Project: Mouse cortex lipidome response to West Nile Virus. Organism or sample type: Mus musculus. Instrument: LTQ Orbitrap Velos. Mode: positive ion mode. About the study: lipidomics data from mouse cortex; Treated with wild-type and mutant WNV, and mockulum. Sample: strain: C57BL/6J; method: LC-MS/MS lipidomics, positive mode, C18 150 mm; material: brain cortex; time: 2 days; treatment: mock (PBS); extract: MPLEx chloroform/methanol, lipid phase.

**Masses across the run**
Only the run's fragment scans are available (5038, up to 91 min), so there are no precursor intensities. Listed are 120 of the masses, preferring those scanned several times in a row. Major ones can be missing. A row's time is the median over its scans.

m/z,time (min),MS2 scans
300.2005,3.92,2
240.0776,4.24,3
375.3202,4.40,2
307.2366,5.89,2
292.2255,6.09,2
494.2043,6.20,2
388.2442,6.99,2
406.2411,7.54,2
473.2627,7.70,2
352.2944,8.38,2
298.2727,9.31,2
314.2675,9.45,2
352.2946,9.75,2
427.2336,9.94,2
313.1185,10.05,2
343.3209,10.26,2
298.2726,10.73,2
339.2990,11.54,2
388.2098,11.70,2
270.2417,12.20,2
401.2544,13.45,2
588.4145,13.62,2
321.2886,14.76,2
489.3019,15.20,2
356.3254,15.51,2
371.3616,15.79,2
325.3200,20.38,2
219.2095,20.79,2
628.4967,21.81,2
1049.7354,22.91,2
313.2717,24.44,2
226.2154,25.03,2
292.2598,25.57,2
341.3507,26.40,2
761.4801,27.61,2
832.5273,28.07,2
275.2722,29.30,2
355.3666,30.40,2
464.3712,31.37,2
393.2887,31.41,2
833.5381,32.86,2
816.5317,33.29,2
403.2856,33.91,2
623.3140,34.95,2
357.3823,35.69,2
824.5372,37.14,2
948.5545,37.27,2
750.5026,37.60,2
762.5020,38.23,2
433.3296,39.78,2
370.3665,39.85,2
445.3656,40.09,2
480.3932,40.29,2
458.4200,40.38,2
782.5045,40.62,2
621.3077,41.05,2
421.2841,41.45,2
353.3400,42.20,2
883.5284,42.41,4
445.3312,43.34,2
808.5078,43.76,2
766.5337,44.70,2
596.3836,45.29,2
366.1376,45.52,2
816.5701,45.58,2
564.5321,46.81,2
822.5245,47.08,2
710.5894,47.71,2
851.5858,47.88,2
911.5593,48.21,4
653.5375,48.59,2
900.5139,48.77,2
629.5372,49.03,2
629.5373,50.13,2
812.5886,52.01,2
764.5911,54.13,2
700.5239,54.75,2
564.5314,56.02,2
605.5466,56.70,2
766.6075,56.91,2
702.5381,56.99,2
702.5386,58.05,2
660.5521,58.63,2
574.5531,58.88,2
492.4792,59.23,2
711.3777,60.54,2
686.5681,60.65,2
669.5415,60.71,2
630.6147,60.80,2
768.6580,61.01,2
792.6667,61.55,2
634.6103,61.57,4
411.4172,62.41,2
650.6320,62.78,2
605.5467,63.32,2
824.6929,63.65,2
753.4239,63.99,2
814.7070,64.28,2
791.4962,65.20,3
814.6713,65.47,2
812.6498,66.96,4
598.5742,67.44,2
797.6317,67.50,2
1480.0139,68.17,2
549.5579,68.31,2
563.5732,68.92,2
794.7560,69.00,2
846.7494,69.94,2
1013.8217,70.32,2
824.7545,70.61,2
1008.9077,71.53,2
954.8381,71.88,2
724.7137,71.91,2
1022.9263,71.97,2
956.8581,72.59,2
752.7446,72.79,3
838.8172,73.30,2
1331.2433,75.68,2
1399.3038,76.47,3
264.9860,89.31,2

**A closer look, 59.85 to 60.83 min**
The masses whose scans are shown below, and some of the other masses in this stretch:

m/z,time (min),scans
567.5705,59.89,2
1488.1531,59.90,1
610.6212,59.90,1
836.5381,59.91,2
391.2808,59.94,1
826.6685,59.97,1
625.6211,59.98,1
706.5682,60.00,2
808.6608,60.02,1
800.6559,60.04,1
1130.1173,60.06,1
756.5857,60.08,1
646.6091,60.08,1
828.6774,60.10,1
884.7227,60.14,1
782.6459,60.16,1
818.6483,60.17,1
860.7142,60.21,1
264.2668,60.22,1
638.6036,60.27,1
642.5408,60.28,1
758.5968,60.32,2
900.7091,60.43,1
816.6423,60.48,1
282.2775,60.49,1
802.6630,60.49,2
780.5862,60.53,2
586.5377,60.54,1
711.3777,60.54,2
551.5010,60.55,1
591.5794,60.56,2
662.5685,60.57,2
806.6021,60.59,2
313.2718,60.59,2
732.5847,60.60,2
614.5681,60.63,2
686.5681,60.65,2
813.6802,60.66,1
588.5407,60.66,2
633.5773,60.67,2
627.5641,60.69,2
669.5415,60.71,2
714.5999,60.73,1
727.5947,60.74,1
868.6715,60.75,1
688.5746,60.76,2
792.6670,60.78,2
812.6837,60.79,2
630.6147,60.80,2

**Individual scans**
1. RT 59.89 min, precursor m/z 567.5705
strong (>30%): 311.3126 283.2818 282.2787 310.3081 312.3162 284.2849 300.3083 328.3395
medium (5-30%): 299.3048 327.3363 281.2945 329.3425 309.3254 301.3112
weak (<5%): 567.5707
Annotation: The ion is C36H73N2O2+. What was isolated is the M+2 isotope of that ion.

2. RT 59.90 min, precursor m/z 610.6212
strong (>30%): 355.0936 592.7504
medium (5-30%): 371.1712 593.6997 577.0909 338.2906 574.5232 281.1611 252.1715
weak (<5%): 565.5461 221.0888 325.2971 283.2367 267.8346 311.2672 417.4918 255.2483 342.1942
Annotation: Likely siloxane background ion. A better scan would help confirm this.

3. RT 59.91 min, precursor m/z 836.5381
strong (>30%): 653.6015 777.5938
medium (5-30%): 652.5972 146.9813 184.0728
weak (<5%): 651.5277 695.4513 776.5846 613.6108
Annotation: The ion is C46H79NO10P+. A better scan would help confirm this.

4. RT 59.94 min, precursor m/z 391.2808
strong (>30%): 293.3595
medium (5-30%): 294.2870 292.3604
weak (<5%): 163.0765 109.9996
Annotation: Best ion formula, uncertain: C24H39O4+. A better scan would help confirm this.

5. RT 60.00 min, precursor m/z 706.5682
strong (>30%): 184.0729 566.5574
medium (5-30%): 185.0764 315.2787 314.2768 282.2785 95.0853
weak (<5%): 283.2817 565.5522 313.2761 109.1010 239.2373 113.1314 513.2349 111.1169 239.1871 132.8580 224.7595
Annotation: Level 3: PC O-31:0 | C39H80NO7P | [M+H]+. Sum composition; the individual chains are not resolved.
Annotated peaks: 95.0853 C7H11+ | 109.1010 C8H13+ | 184.0729 C5H15NO4P+ | 282.2785 C18H36NO+ | 565.5522 C37H73O3+

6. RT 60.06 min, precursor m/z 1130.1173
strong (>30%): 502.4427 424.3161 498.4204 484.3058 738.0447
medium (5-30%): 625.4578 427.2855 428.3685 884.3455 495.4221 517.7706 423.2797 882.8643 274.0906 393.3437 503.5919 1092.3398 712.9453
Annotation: The ion is C72H145N4O4+. This ion alone may not settle the call.

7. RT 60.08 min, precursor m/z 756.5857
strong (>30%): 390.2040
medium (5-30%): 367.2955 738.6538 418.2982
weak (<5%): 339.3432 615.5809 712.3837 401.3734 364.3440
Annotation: Best ion formula, uncertain: C43H83NO7P+. A better scan would help confirm this.
Annotated peaks: 367.2955 C19H44O4P+

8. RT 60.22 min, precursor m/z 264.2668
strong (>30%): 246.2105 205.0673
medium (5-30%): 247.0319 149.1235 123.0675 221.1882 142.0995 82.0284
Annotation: Best ion formula, uncertain: C18H34N+. This ion alone may not settle the call.

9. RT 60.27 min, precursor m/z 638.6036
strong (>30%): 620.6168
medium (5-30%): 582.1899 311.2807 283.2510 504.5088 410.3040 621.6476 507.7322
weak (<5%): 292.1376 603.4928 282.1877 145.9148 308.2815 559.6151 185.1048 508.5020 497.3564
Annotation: Best ion formula, uncertain: C40H80NO4+. A better scan would help confirm this. Some main peaks are unassigned, so the spectrum may be mixed.

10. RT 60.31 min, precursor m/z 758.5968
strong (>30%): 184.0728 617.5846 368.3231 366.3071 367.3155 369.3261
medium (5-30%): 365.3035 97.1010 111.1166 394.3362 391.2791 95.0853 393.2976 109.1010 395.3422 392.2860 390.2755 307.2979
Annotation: Small ions: 111.1166 C8H15+, 109.1010 C8H13+, 97.1010 C7H13+, 95.0853 C7H11+.

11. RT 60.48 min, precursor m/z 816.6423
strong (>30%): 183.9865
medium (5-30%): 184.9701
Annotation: Best ion formula, uncertain: C46H91NO8P+.

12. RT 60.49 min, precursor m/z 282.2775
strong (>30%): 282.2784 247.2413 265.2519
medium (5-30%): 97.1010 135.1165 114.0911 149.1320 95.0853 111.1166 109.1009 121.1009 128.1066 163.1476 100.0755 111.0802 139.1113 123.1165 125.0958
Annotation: A weak lead: FA 18:1 amide, C18H35NO, [M+H]+.
Annotated peaks: 95.0853 C7H11+ | 97.1010 C7H13+ | 100.0755 C5H10NO+ | 109.1009 C8H13+ | 111.0802 C7H11O+ | 111.1166 C8H15+ | 114.0911 C6H12NO+ | 121.1009 C9H13+ | 123.1165 C9H15+ | 125.0958 C8H13O+ | 128.1066 C7H14NO+ | 135.1165 C10H15+ | 139.1113 C9H15O+ | 149.1320 C11H17+ | 247.2413 C18H31+ (loss of H2O + NH3) | 265.2519 C18H33O+ (loss of NH3) | 282.2784 C18H36NO+ (precursor)

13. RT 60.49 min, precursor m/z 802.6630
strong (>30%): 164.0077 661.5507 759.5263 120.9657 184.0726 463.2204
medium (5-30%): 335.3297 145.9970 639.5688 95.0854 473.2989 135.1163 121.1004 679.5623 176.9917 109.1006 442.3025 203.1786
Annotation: Best ion formula, uncertain: C46H93NO7P+. A better scan would help confirm this.

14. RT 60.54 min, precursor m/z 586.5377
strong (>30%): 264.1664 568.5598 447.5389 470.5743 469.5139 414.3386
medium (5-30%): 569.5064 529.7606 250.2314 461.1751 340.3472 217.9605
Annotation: The ion is C35H72NO5+. A better scan would help confirm this.

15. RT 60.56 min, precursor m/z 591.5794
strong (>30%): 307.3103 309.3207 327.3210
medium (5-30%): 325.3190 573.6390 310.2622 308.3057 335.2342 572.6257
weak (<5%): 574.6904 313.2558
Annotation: Best ion formula, uncertain: C38H75N2O2+. A better scan would help confirm this.

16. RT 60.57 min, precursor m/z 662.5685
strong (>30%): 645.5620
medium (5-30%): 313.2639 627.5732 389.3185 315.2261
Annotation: The ion is C41H76NO5+. A better scan would help confirm this. Some main peaks are unassigned, so the spectrum may be mixed.

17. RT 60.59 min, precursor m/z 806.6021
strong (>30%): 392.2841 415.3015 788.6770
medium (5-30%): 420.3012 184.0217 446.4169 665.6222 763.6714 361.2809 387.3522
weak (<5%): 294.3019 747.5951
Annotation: Best ion formula, uncertain: C47H85NO7P+. Class: Glycerophospholipids.
Annotated peaks: 665.6222 C46H81O2+

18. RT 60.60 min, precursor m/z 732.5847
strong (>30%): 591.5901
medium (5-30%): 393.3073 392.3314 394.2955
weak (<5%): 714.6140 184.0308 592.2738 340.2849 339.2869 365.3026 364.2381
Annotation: Best ion formula, uncertain: C41H83NO7P+. A better scan would help confirm this.

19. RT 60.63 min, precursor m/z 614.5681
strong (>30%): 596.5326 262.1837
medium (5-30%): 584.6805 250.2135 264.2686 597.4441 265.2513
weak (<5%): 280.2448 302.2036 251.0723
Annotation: Best ion formula, uncertain: C37H76NO5+. A better scan would help confirm this.

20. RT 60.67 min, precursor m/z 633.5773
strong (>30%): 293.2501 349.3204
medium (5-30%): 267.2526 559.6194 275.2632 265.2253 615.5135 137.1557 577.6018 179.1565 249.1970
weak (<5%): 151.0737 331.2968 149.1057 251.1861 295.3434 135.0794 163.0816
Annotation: Best ion formula, uncertain: C41H77O4+. A better scan would help confirm this.

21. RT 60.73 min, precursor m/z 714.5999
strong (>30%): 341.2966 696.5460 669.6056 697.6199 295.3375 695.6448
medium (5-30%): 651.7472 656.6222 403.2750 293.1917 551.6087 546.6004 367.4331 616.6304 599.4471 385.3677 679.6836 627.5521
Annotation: Best ion formula, uncertain: C45H80NO5+. A better scan would help confirm this.

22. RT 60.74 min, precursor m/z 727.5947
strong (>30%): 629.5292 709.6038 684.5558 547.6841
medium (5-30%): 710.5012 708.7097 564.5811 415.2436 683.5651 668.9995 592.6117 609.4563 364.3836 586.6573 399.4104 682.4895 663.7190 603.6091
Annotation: Best ion formula, uncertain: C45H79N2O5+. This ion alone may not settle the call.

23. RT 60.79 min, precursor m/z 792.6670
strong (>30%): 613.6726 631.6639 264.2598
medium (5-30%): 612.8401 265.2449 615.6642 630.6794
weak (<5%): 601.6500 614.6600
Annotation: The ion is C48H90NO7+. A better scan would help confirm this.

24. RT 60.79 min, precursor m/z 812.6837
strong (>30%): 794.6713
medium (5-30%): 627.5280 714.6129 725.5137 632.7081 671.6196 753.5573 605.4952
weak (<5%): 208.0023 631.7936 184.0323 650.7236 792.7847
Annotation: Best ion formula, uncertain: C48H92NO8+. What was isolated is the M+2 isotope of that ion.

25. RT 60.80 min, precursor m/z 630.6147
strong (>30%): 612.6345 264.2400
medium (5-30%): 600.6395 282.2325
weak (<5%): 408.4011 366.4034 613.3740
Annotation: The ion is C42H80NO2+. A better scan would help confirm this. Some main peaks are unassigned, so the spectrum may be mixed.

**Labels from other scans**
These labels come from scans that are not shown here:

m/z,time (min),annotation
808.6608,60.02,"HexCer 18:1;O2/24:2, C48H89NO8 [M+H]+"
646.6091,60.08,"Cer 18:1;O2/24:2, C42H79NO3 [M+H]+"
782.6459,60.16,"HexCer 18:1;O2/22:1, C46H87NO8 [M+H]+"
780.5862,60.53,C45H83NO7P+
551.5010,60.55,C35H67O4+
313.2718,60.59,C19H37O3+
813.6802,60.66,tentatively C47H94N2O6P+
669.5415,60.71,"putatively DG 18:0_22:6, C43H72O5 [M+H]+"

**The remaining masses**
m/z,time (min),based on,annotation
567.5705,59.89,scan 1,perhaps an isotope peak of C36H73N2O2+
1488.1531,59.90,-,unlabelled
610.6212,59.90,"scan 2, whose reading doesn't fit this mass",unlabelled
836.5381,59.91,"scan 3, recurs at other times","probably C46H79NO10P+ (perhaps background, or a peak's tail)"
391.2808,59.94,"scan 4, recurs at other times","tentatively C24H39O4+ (perhaps background, or a peak's tail)"
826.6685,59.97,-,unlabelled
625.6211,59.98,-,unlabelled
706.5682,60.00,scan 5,"PC O-31:0, C39H80NO7P [M+H]+"
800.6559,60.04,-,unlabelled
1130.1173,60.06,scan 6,probably C72H145N4O4+
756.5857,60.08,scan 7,tentatively C43H83NO7P+
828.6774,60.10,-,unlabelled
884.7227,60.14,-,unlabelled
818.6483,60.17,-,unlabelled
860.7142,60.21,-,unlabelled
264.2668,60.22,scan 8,tentatively C18H34N+
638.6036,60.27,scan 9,tentatively C40H80NO4+ (the spectrum may be mixed)
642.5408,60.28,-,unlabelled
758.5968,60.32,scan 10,unlabelled
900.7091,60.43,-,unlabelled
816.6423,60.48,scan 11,tentatively C46H91NO8P+
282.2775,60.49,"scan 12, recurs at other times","tentatively FA 18:1 amide, C18H35NO [M+H]+, usually a lab contaminant (perhaps background, or a peak's tail)"
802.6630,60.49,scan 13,tentatively C46H93NO7P+
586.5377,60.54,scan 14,probably C35H72NO5+
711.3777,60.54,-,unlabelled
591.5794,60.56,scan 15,tentatively C38H75N2O2+
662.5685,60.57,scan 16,probably C41H76NO5+ (the spectrum may be mixed)
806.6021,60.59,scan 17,tentatively C47H85NO7P+
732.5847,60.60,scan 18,tentatively C41H83NO7P+
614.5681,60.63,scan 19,tentatively C37H76NO5+
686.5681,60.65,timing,probably [M+NH4]+ of the molecule that gives 669.5415 (putatively DG 18:0_22:6)
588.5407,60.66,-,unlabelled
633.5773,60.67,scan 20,tentatively C41H77O4+
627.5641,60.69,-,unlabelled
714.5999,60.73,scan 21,tentatively C45H80NO5+
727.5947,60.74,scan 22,tentatively C45H79N2O5+
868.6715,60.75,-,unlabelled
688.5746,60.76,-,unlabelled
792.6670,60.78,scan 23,probably C48H90NO7+
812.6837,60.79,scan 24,perhaps an isotope peak of C48H92NO8+
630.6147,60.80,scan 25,probably C42H80NO2+ (the spectrum may be mixed)

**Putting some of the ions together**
- At 60.71 min, 2 masses probably come from one molecule, putatively DG 18:0_22:6 (C43H72O5): 669.5415 [M+H]+ and 686.5681 [M+NH4]+.